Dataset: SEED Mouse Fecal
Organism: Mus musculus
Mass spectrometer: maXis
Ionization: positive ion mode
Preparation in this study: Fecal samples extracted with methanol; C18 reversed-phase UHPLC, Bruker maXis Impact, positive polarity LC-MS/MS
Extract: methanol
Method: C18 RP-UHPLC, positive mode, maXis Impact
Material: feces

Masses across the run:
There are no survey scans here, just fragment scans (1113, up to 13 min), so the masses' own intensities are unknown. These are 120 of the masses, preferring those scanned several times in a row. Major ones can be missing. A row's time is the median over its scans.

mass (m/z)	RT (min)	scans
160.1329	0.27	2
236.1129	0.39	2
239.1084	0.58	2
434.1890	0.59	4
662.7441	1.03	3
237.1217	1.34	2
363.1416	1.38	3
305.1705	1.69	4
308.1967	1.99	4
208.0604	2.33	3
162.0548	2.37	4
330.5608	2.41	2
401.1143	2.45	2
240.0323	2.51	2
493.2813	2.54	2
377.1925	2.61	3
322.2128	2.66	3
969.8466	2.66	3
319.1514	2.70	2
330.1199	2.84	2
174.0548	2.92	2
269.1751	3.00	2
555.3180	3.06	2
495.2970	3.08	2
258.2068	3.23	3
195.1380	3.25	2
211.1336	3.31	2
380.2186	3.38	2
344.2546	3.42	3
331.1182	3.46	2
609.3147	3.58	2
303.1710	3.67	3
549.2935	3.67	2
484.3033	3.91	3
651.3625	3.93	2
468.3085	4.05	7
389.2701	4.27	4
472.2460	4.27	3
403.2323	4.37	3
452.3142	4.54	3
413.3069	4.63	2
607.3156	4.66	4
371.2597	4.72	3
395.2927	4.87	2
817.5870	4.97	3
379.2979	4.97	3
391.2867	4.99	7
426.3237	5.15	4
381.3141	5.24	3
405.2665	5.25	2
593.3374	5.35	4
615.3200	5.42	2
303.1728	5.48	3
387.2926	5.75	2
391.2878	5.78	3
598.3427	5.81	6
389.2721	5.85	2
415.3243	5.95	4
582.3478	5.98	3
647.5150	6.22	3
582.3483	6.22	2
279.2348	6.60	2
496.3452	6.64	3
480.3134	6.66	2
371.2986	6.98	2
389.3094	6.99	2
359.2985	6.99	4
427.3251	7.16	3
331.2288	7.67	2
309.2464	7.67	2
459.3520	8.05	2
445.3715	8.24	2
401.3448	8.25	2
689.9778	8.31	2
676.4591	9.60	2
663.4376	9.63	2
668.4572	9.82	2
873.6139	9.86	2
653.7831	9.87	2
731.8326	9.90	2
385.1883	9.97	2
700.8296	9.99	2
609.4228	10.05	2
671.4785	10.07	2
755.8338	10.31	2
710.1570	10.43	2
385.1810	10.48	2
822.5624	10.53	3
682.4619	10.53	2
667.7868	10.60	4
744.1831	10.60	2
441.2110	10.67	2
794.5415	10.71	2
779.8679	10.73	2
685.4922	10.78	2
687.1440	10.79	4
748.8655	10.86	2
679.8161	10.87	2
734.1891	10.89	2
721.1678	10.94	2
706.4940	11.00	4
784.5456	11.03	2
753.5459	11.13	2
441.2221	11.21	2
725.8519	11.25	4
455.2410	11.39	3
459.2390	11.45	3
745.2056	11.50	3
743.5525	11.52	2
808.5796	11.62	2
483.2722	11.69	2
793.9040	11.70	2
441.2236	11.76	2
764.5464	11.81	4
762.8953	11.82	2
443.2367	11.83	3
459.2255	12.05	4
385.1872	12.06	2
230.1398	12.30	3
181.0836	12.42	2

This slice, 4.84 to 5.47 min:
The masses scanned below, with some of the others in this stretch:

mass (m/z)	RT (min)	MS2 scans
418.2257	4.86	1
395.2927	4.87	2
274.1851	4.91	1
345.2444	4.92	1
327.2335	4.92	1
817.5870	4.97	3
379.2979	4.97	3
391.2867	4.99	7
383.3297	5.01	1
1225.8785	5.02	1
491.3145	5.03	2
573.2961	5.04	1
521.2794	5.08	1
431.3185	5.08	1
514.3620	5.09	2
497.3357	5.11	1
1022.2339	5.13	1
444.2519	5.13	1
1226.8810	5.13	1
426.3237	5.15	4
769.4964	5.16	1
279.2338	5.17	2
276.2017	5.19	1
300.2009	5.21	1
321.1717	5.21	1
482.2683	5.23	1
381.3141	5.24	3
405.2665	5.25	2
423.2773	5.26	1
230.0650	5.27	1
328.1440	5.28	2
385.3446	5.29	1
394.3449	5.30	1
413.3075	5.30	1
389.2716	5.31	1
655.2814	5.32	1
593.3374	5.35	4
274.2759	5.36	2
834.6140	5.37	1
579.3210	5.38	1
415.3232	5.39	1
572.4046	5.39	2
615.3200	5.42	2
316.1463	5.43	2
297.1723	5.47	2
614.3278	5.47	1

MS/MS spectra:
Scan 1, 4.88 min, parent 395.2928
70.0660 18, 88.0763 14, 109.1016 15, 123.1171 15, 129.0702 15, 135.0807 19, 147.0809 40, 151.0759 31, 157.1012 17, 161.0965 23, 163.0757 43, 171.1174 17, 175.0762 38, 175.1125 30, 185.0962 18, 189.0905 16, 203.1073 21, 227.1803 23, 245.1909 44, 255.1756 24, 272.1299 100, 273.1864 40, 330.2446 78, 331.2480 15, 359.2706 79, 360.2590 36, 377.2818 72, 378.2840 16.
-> Likely formula C22H38N2O4 ([M+H]+, ion C22H39N2O4+). This scan alone may not settle the call. Estimated probability 0.74.
Assigned peaks:
m/z 70.0660 C4H8N+
m/z 88.0763 C4H10NO+
m/z 109.1016 C8H13+
m/z 123.1171 C9H15+
m/z 129.0702 C10H9+
m/z 135.0807 C9H11O+
m/z 147.0809 C10H11O+
m/z 151.0759 C9H11O2+
m/z 157.1012 C12H13+
m/z 161.0965 C11H13O+
m/z 163.0757 C10H11O2+
m/z 171.1174 C13H15+
m/z 175.0762 C11H11O2+
m/z 175.1125 C12H15O+
m/z 185.0962 C13H13O+
m/z 189.0905 C12H13O2+
m/z 203.1073 C13H15O2+
m/z 245.1909 C17H25O+ (C5H14N2O3 lost)
m/z 330.2446 C21H32NO2+
m/z 359.2706 C22H35N2O2+ (2 H2O lost)
m/z 377.2818 C22H37N2O3+ (H2O lost)

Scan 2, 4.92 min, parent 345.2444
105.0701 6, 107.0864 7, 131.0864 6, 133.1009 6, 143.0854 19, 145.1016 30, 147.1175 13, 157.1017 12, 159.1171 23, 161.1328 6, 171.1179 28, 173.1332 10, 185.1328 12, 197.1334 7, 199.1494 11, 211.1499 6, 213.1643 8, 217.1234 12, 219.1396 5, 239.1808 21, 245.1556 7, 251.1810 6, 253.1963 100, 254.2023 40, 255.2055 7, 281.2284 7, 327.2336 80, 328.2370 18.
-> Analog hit: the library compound | CC(CCCC(=O)O)C1CCC2C3C(O)CC4CC(O)CCC4(C)C3CC(O)C12C | [M+H-2H2O]+ | delta -42.0470 | -C3H6. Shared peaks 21, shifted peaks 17. That gives C22H33O3+. Treat the relationship as a lead only.
Assigned peaks:
m/z 105.0701 C8H9+
m/z 107.0864 C8H11+
m/z 131.0864 C10H11+
m/z 133.1009 C10H13+
m/z 143.0854 C11H11+
m/z 145.1016 C11H13+
m/z 147.1175 C11H15+ (C11H18O3 lost)
m/z 157.1017 C12H13+ (C10H20O3 lost)
m/z 159.1171 C12H15+ (C10H18O3 lost)
m/z 161.1328 C12H17+ (C10H16O3 lost)
m/z 171.1179 C13H15+ (C9H18O3 lost)
m/z 173.1332 C13H17+ (C9H16O3 lost)
m/z 185.1328 C14H17+ (C8H16O3 lost)
m/z 197.1334 C15H17+ (C7H16O3 lost)
m/z 199.1494 C15H19+ (C7H14O3 lost)
m/z 211.1499 C16H19+ (C6H14O3 lost)
m/z 213.1643 C16H21+ (C6H12O3 lost)
m/z 217.1234 C14H17O2+ (C8H16O lost)
m/z 219.1396 C14H19O2+ (C8H14O lost)
m/z 239.1808 C18H23+ (C4H10O3 lost)
m/z 245.1556 C16H21O2+ (C6H12O lost)
m/z 253.1963 C19H25+ (C3H8O3 lost)
m/z 327.2336 C22H31O2+ (H2O lost)

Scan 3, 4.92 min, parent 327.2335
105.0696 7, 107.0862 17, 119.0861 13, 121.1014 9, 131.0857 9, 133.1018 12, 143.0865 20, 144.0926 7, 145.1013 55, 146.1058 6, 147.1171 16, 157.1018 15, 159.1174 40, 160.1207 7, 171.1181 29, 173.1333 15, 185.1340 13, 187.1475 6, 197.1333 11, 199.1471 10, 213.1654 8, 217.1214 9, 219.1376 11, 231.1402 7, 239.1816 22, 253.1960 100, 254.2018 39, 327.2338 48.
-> Ion formula probably C22H31O2+. Estimated probability 0.56.
Assigned peaks:
m/z 105.0696 C8H9+
m/z 107.0862 C8H11+
m/z 119.0861 C9H11+
m/z 121.1014 C9H13+
m/z 131.0857 C10H11+ (C12H20O2 lost)
m/z 133.1018 C10H13+ (C12H18O2 lost)
m/z 143.0865 C11H11+ (C11H20O2 lost)
m/z 145.1013 C11H13+ (C11H18O2 lost)
m/z 147.1171 C11H15+ (C11H16O2 lost)
m/z 157.1018 C12H13+ (C10H18O2 lost)
m/z 159.1174 C12H15+ (C10H16O2 lost)
m/z 171.1181 C13H15+ (C9H16O2 lost)
m/z 173.1333 C13H17+ (C9H14O2 lost)
m/z 185.1340 C14H17+ (C8H14O2 lost)
m/z 187.1475 C14H19+ (C8H12O2 lost)
m/z 197.1333 C15H17+ (C7H14O2 lost)
m/z 199.1471 C15H19+ (C7H12O2 lost)
m/z 213.1654 C16H21+ (C6H10O2 lost)
m/z 217.1214 C14H17O2+ (C8H14 lost)
m/z 219.1376 C14H19O2+ (C8H12 lost)
m/z 231.1402 C15H19O2+ (C7H12 lost)
m/z 239.1816 C18H23+ (C4H8O2 lost)
m/z 253.1960 C19H25+ (C3H6O2 lost)
m/z 327.2338 precursor

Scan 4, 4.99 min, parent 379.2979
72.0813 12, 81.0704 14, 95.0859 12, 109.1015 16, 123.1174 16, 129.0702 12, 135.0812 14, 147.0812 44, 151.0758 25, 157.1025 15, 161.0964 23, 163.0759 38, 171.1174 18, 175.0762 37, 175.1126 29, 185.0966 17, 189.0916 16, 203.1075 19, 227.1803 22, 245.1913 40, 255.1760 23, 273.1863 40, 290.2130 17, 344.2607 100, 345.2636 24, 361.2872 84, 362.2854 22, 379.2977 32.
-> Likely formula C22H38N2O3 ([M+H]+, ion C22H39N2O3+). Estimated probability 0.77.
Assigned peaks:
m/z 72.0813 C4H10N+
m/z 81.0704 C6H9+
m/z 95.0859 C7H11+
m/z 109.1015 C8H13+
m/z 123.1174 C9H15+
m/z 129.0702 C10H9+
m/z 135.0812 C9H11O+
m/z 147.0812 C10H11O+
m/z 151.0758 C9H11O2+
m/z 157.1025 C12H13+
m/z 161.0964 C11H13O+
m/z 163.0759 C10H11O2+
m/z 171.1174 C13H15+
m/z 175.0762 C11H11O2+
m/z 175.1126 C12H15O+
m/z 185.0966 C13H13O+
m/z 189.0916 C12H13O2+
m/z 203.1075 C13H15O2+
m/z 245.1913 C17H25O+ (C5H14N2O2 lost)
m/z 290.2130 C18H28NO2+ (C4H11NO lost)
m/z 344.2607 C22H34NO2+ (H2O + NH3 lost)
m/z 361.2872 C22H37N2O2+ (H2O lost)
m/z 379.2977 precursor

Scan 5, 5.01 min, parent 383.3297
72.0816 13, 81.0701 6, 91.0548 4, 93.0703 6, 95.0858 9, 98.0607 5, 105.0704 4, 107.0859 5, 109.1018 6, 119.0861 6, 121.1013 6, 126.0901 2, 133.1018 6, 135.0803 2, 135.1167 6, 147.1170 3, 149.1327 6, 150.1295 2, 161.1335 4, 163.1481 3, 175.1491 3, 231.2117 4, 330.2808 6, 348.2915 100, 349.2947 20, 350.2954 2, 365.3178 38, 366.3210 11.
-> Likely formula C22H42N2O3 ([M+H]+, ion C22H43N2O3+). Estimated probability 0.85.
Assigned peaks:
m/z 72.0816 C4H10N+
m/z 81.0701 C6H9+
m/z 91.0548 C7H7+
m/z 93.0703 C7H9+
m/z 95.0858 C7H11+
m/z 98.0607 C5H8NO+
m/z 105.0704 C8H9+
m/z 107.0859 C8H11+
m/z 109.1018 C8H13+
m/z 119.0861 C9H11+
m/z 121.1013 C9H13+
m/z 133.1018 C10H13+
m/z 135.1167 C10H15+
m/z 149.1327 C11H17+
m/z 161.1335 C12H17+
m/z 330.2808 C22H36NO+ (2 H2O + NH3 lost)
m/z 348.2915 C22H38NO2+ (H2O + NH3 lost)
m/z 365.3178 C22H41N2O2+ (H2O lost)

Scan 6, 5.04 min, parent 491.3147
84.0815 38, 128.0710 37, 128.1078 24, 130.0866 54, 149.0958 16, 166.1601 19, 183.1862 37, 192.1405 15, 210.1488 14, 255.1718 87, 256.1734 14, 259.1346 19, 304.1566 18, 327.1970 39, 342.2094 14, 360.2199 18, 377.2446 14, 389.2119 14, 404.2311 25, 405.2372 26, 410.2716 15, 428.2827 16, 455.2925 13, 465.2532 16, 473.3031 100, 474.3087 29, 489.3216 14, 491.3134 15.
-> Ion formula probably C27H43N2O6+. This scan alone may not settle the call. Estimated probability 0.75.
Assigned peaks:
m/z 84.0815 C5H10N+
m/z 128.0710 C6H10NO2+
m/z 128.1078 C7H14NO+
m/z 130.0866 C6H12NO2+
m/z 149.0958 C10H13O+
m/z 166.1601 C11H20N+
m/z 183.1862 C11H23N2+
m/z 192.1405 C12H18NO+
m/z 210.1488 C12H20NO2+
m/z 255.1718 C13H23N2O3+
m/z 259.1346 C16H19O3+
m/z 304.1566 C17H22NO4+ (C10H21NO2 lost)
m/z 327.1970 C21H27O3+ (C6H16N2O3 lost)
m/z 342.2094 C21H28NO3+ (C6H15NO3 lost)
m/z 360.2199 C21H30NO4+ (C6H13NO2 lost)
m/z 389.2119 C21H29N2O5+ (C6H14O lost)
m/z 405.2372 C22H33N2O5+ (C5H10O lost)
m/z 410.2716 C26H36NO3+
m/z 428.2827 C26H38NO4+ (CH5NO2 lost)
m/z 455.2925 C27H39N2O4+ (2 H2O lost)
m/z 473.3031 C27H41N2O5+ (H2O lost)
m/z 491.3134 precursor

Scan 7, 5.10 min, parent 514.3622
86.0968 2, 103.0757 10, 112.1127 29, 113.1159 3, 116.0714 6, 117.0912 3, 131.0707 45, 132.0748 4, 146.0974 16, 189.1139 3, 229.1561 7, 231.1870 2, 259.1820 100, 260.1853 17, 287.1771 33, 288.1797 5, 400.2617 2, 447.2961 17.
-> Ion formula probably C24H52NO10+. This scan alone may not settle the call.

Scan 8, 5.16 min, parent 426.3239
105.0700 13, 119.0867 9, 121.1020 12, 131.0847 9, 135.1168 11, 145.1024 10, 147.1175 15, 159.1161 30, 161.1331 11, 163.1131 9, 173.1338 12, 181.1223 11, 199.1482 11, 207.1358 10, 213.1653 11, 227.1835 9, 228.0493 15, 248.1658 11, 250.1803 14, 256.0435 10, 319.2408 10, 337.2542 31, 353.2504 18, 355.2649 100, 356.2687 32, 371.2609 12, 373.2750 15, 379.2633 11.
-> Likely Muricholic acid, CC(CCC(=O)O)C1CCC2C3C(O)C(O)C4CC(O)CCC4(C)C3CCC12C (C24H40O5, [M+NH4]+). Estimated probability 0.70. Class: Steroids and steroid derivatives.
Assigned peaks:
m/z 105.0700 C8H9+
m/z 119.0867 C9H11+
m/z 121.1020 C9H13+
m/z 131.0847 C10H11+
m/z 135.1168 C10H15+
m/z 145.1024 C11H13+
m/z 147.1175 C11H15+
m/z 159.1161 C12H15+
m/z 161.1331 C12H17+
m/z 163.1131 C11H15O+
m/z 173.1338 C13H17+
m/z 181.1223 C11H17O2+
m/z 199.1482 C15H19+
m/z 213.1653 C16H21+
m/z 250.1803 C15H24NO2+ (C9H20O3 lost)
m/z 337.2542 C24H33O+
m/z 355.2649 C24H35O2+
m/z 373.2750 C24H37O3+ (2 H2O + NH3 lost)
Candidates for C24H40O5 [M+NH4]+, with the chance of each:
Muricholic acid, CC(CCC(=O)O)C1CCC2C3C(O)C(O)C4CC(O)CCC4(C)C3CCC12C: 70%
CC(CCC(=O)O)C1CCC2C3C(O)CC4CC(O)CCC4(C)C3C(O)CC12C: 5%
something else: 25%

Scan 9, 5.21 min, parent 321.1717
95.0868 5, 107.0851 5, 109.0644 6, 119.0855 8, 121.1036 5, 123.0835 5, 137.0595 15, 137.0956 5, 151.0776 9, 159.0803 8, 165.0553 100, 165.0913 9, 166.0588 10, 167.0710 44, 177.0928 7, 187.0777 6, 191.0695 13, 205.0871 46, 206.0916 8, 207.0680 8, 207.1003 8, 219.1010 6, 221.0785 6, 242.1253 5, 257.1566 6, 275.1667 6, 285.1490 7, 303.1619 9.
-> Ion formula probably C18H25O5+. Estimated probability 0.64.
Assigned peaks:
m/z 95.0868 C7H11+
m/z 107.0851 C8H11+
m/z 109.0644 C7H9O+
m/z 119.0855 C9H11+
m/z 137.0595 C8H9O2+ (C10H16O3 lost)
m/z 137.0956 C9H13O+ (C9H12O4 lost)
m/z 151.0776 C9H11O2+ (C9H14O3 lost)
m/z 159.0803 C11H11O+ (C7H14O4 lost)
m/z 165.0553 C9H9O3+ (C9H16O2 lost)
m/z 165.0913 C10H13O2+ (C8H12O3 lost)
m/z 167.0710 C9H11O3+ (C9H14O2 lost)
m/z 177.0928 C11H13O2+ (C7H12O3 lost)
m/z 187.0777 C12H11O2+ (C6H14O3 lost)
m/z 191.0695 C11H11O3+ (C7H14O2 lost)
m/z 205.0871 C12H13O3+ (C6H12O2 lost)
m/z 207.0680 C11H11O4+ (C7H14O lost)
m/z 207.1003 C12H15O3+ (C6H10O2 lost)
m/z 219.1010 C13H15O3+ (C5H10O2 lost)
m/z 257.1566 C17H21O2+ (CH2O2 + H2O lost)
m/z 275.1667 C17H23O3+ (CH2O2 lost)
m/z 285.1490 C18H21O3+ (2 H2O lost)
m/z 303.1619 C18H23O4+ (H2O lost)

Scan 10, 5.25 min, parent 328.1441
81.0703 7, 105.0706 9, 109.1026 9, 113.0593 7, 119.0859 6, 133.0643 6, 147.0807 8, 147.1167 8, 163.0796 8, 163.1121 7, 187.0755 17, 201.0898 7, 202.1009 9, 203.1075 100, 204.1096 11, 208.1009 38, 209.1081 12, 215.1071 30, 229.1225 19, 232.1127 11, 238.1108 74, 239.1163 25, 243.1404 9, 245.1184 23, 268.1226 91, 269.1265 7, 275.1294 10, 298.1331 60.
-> Likely calcium adduct ion: CaC14H26NO5+. Estimated probability 0.55.

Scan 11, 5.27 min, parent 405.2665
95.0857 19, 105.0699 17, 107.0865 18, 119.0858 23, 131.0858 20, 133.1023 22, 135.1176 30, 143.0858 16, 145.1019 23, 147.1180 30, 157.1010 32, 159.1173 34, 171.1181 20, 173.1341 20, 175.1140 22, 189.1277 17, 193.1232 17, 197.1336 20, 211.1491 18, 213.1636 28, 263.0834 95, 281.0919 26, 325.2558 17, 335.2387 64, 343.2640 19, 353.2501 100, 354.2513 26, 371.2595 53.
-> Ion formula C24H37O5+; adduct and structure open. Estimated probability 0.96. Class: Steroids and steroid derivatives.
Assigned peaks:
m/z 95.0857 C7H11+
m/z 105.0699 C8H9+
m/z 107.0865 C8H11+
m/z 119.0858 C9H11+
m/z 131.0858 C10H11+
m/z 133.1023 C10H13+
m/z 135.1176 C10H15+
m/z 143.0858 C11H11+
m/z 145.1019 C11H13+
m/z 147.1180 C11H15+
m/z 157.1010 C12H13+
m/z 159.1173 C12H15+
m/z 171.1181 C13H15+
m/z 173.1341 C13H17+
m/z 175.1140 C12H15O+
m/z 189.1277 C13H17O+
m/z 193.1232 C12H17O2+
m/z 197.1336 C15H17+
m/z 211.1491 C16H19+ (C8H18O5 lost)
m/z 213.1636 C16H21+ (C8H16O5 lost)
m/z 325.2558 C23H33O+ (CH4O4 lost)
m/z 343.2640 C23H35O2+ (CH2O3 lost)

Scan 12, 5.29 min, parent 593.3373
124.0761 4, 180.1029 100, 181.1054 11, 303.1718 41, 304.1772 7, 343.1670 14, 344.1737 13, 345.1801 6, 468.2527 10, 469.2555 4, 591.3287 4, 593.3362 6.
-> [M+H]+ of C33H44N4O6; best candidate, uncertain: Urobilinogen, CCC1=C(C)C(Cc2[nH]c(Cc3[nH]c(CC4NC(=O)C(C)=C4CC)c(C)c3CCC(=O)O)c(CCC(=O)O)c2C)NC1=O. Estimated probability 0.65. Class: Tetrapyrroles and derivatives.
Assigned peaks:
m/z 124.0761 C7H10NO+
m/z 180.1029 C10H14NO2+
m/z 593.3362 precursor
Candidates for C33H44N4O6 [M+H]+, with the chance of each:
Urobilinogen, CCC1=C(C)C(Cc2[nH]c(Cc3[nH]c(CC4NC(=O)C(C)=C4CC)c(C)c3CCC(=O)O)c(CCC(=O)O)c2C)NC1=O: 65%
CCC1=C(C)C(Cc2[nH]c(Cc3[nH]c(CC4NC(=O)C(CC)=C4C)c(C)c3CCC(=O)O)c(CCC(=O)O)c2C)NC1=O: 6%
something else: 29%

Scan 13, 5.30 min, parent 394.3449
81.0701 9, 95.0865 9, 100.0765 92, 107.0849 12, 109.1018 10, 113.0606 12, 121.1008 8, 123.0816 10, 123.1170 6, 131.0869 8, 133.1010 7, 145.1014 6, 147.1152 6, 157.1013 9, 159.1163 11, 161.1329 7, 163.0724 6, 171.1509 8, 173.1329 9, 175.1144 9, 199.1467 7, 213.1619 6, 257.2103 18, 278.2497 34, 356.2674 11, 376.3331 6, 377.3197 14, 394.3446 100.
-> Likely formula C23H43N3O2 ([M+H]+, ion C23H44N3O2+). Estimated probability 0.74.
Assigned peaks:
m/z 81.0701 C6H9+
m/z 95.0865 C7H11+
m/z 100.0765 C5H10NO+
m/z 107.0849 C8H11+
m/z 109.1018 C8H13+
m/z 113.0606 C6H9O2+
m/z 121.1008 C9H13+
m/z 123.0816 C8H11O+
m/z 123.1170 C9H15+
m/z 131.0869 C10H11+
m/z 133.1010 C10H13+
m/z 145.1014 C11H13+
m/z 147.1152 C6H15N2O2+
m/z 157.1013 C12H13+
m/z 159.1163 C12H15+
m/z 161.1329 C12H17+
m/z 171.1509 C9H19N2O+
m/z 173.1329 C13H17+
m/z 175.1144 C12H15O+
m/z 213.1619 C11H21N2O2+ (C12H23N lost)
m/z 278.2497 C18H32NO+ (C5H12N2O lost)
m/z 376.3331 C23H42N3O+ (H2O lost)
m/z 377.3197 C23H41N2O2+ (NH3 lost)
m/z 394.3446 precursor
Candidates for C23H43N3O2 [M+H]+, with the chance of each:
CCCCCC=CCC=CCCCC(=O)NCCCCNCCCNC(C)=O (in silico): 14%
something else: 86%

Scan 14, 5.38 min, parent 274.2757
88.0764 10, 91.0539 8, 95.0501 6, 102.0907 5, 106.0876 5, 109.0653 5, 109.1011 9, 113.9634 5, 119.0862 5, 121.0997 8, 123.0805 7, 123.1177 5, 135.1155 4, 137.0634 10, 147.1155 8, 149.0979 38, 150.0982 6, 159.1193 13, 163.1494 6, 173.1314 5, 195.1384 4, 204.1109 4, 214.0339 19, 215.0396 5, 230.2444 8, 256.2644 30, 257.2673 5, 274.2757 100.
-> Ion formula probably C16H36NO2+.

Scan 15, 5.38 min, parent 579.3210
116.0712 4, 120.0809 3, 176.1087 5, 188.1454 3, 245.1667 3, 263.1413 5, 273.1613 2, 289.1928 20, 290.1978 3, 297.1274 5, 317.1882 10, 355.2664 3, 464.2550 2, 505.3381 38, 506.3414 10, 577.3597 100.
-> Ion formula probably C32H43N4O6+. Some main peaks are unassigned, so the spectrum may be mixed.

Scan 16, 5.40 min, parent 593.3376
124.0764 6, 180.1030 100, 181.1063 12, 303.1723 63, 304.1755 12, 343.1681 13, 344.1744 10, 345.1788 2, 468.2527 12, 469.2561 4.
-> [M+H]+ of C33H44N4O6; best candidate, uncertain: Urobilinogen, CCC1=C(C)C(Cc2[nH]c(Cc3[nH]c(CC4NC(=O)C(C)=C4CC)c(C)c3CCC(=O)O)c(CCC(=O)O)c2C)NC1=O. Estimated probability 0.65. Class: Tetrapyrroles and derivatives.
Assigned peaks:
m/z 124.0764 C7H10NO+
m/z 180.1030 C10H14NO2+
Candidates for C33H44N4O6 [M+H]+, with the chance of each:
Urobilinogen, CCC1=C(C)C(Cc2[nH]c(Cc3[nH]c(CC4NC(=O)C(C)=C4CC)c(C)c3CCC(=O)O)c(CCC(=O)O)c2C)NC1=O: 65%
CCC1=C(C)C(Cc2[nH]c(Cc3[nH]c(CC4NC(=O)C(CC)=C4C)c(C)c3CCC(=O)O)c(CCC(=O)O)c2C)NC1=O: 6%
something else: 29%

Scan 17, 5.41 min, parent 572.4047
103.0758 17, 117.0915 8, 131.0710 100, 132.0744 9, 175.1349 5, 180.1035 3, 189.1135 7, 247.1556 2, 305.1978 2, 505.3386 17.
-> Likely formula C27H54O11 ([M+NH4]+, ion C27H58NO11+). This scan alone may not settle the call. Estimated probability 0.76.
Assigned peaks:
m/z 103.0758 C5H11O2+
m/z 117.0915 C6H13O2+
m/z 131.0710 C6H11O3+
m/z 175.1349 C9H19O3+
m/z 189.1135 C9H17O4+
m/z 505.3386 C26H49O9+
Candidates for C27H54O11 [M+NH4]+, with the chance of each:
CC(O)COC(C)COC(C)COC(C)COC(C)COC(C)COC(C)COC(C)COC(C)C(=O)O (in silico): 13%
CC(O)COC(C)COC(C)COC(C)C(=O)OC(C)COC(C)COC(C)COC(C)COC(C)CO: 12%
CC(O)COC(C)COC(C)COC(C)COC(C)COC(C)COC(C)COC(C)COCCC(=O)O: 3%
something else: 72%

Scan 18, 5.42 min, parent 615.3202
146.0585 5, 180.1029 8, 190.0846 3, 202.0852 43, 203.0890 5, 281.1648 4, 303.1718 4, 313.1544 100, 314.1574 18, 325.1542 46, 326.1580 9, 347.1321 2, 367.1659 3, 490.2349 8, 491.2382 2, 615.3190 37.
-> Elutes with scan 12, and the two masses fit one molecule, C33H44N4O6, as [M+H]+ there and [M+Na]+ here. Likely Urobilinogen, CCC1=C(C)C(Cc2[nH]c(Cc3[nH]c(CC4NC(=O)C(C)=C4CC)c(C)c3CCC(=O)O)c(CCC(=O)O)c2C)NC1=O (C33H44N4O6, [M+Na]+). Estimated probability 0.72. Class: Tetrapyrroles and derivatives.
Assigned peaks:
m/z 146.0585 C7H9NNaO+
m/z 180.1029 C10H14NO2+
m/z 615.3190 precursor
Candidates for C33H44N4O6 [M+Na]+, with the chance of each:
Urobilinogen, CCC1=C(C)C(Cc2[nH]c(Cc3[nH]c(CC4NC(=O)C(C)=C4CC)c(C)c3CCC(=O)O)c(CCC(=O)O)c2C)NC1=O: 72%
CCC1=C(C)C(Cc2[nH]c(Cc3[nH]c(CC4NC(=O)C(CC)=C4C)c(C)c3CCC(=O)O)c(CCC(=O)O)c2C)NC1=O: 8%
something else: 20%

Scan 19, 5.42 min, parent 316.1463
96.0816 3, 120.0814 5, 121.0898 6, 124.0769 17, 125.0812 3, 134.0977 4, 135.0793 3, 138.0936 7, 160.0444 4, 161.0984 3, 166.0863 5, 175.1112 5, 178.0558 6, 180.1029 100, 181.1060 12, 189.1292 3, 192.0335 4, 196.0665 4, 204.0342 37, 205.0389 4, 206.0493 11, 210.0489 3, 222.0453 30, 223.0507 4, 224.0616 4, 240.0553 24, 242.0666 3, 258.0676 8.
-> Likely calcium adduct ion: CaC13H26NO5+. Estimated probability 0.51.

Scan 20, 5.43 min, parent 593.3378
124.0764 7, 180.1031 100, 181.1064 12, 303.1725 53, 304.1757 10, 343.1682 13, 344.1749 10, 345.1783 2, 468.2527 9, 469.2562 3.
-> Appears at about the same time as scan 18, and together they fit one molecule, C33H44N4O6, as [M+Na]+ there and [M+H]+ here. [M+H]+ of C33H44N4O6; best candidate, uncertain: Urobilinogen, CCC1=C(C)C(Cc2[nH]c(Cc3[nH]c(CC4NC(=O)C(C)=C4CC)c(C)c3CCC(=O)O)c(CCC(=O)O)c2C)NC1=O. Estimated probability 0.65. Class: Tetrapyrroles and derivatives.
Assigned peaks:
m/z 124.0764 C7H10NO+
m/z 180.1031 C10H14NO2+
m/z 344.1749 C22H22N3O+
Candidates for C33H44N4O6 [M+H]+, with the chance of each:
Urobilinogen, CCC1=C(C)C(Cc2[nH]c(Cc3[nH]c(CC4NC(=O)C(C)=C4CC)c(C)c3CCC(=O)O)c(CCC(=O)O)c2C)NC1=O: 65%
CCC1=C(C)C(Cc2[nH]c(Cc3[nH]c(CC4NC(=O)C(CC)=C4C)c(C)c3CCC(=O)O)c(CCC(=O)O)c2C)NC1=O: 6%
something else: 29%

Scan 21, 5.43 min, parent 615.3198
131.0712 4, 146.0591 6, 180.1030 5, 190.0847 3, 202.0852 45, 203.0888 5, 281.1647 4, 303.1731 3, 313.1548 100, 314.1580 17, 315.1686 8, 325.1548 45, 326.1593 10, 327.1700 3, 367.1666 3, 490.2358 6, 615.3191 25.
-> Appears at about the same time as scan 12, and together they fit one molecule, C33H44N4O6, as [M+H]+ there and [M+Na]+ here. Likely Urobilinogen, CCC1=C(C)C(Cc2[nH]c(Cc3[nH]c(CC4NC(=O)C(C)=C4CC)c(C)c3CCC(=O)O)c(CCC(=O)O)c2C)NC1=O (C33H44N4O6, [M+Na]+). Estimated probability 0.72. Class: Tetrapyrroles and derivatives.
Assigned peaks:
m/z 180.1030 C10H14NO2+
m/z 615.3191 precursor
Candidates for C33H44N4O6 [M+Na]+, with the chance of each:
Urobilinogen, CCC1=C(C)C(Cc2[nH]c(Cc3[nH]c(CC4NC(=O)C(C)=C4CC)c(C)c3CCC(=O)O)c(CCC(=O)O)c2C)NC1=O: 72%
CCC1=C(C)C(Cc2[nH]c(Cc3[nH]c(CC4NC(=O)C(CC)=C4C)c(C)c3CCC(=O)O)c(CCC(=O)O)c2C)NC1=O: 8%
something else: 20%

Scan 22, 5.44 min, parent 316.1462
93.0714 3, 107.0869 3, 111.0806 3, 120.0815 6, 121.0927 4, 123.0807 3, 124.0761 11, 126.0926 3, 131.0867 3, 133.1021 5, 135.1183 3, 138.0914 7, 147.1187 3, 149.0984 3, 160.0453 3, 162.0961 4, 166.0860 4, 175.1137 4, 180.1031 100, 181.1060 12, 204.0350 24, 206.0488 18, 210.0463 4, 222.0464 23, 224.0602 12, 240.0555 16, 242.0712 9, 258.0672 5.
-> Likely calcium adduct ion: CaC13H26NO5+. Estimated probability 0.51.

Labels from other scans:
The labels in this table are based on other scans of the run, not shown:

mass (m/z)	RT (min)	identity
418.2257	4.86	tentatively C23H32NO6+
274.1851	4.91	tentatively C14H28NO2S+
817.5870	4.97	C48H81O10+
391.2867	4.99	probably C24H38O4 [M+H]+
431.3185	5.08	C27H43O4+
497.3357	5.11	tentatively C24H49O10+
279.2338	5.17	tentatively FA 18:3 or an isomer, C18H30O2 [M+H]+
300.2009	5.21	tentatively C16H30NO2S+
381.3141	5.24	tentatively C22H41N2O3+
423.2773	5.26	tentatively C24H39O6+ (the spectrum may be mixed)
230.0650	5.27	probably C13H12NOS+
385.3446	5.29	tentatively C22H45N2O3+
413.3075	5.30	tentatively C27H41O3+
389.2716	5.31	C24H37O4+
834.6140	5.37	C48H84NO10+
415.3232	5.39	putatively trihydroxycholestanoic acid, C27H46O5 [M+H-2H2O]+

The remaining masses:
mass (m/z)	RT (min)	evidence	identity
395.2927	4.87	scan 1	probably C22H38N2O4 [M+H]+
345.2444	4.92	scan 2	C22H33O3+
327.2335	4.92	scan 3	tentatively C22H31O2+
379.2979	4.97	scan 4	probably C22H38N2O3 [M+H]+
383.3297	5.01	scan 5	probably C22H42N2O3 [M+H]+
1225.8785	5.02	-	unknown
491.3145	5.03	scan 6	tentatively C27H43N2O6+
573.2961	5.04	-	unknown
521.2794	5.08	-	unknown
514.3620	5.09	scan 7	tentatively C24H52NO10+
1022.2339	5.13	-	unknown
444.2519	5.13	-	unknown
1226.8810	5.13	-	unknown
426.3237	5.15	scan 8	likely Muricholic acid, C24H40O5 [M+NH4]+
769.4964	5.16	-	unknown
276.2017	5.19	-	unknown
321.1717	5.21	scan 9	tentatively C18H25O5+
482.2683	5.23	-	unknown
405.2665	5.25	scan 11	C24H37O5+
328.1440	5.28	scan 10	probably a calcium adduct ion
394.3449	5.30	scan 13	probably C23H43N3O2 [M+H]+
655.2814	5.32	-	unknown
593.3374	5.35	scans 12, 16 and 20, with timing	probably [M+H]+ of the molecule that gives 615.3200 (likely Urobilinogen)
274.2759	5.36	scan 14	tentatively C16H36NO2+
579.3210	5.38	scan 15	tentatively C32H43N4O6+ (the spectrum may be mixed)
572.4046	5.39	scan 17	probably C27H54O11 [M+NH4]+
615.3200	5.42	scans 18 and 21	likely Urobilinogen, C33H44N4O6 [M+Na]+
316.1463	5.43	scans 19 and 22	probably a calcium adduct ion
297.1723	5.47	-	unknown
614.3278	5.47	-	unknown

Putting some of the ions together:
- At 5.42 min, 2 masses probably come from one molecule, likely Urobilinogen (C33H44N4O6): 615.3200 [M+Na]+ and 593.3374 [M+H]+.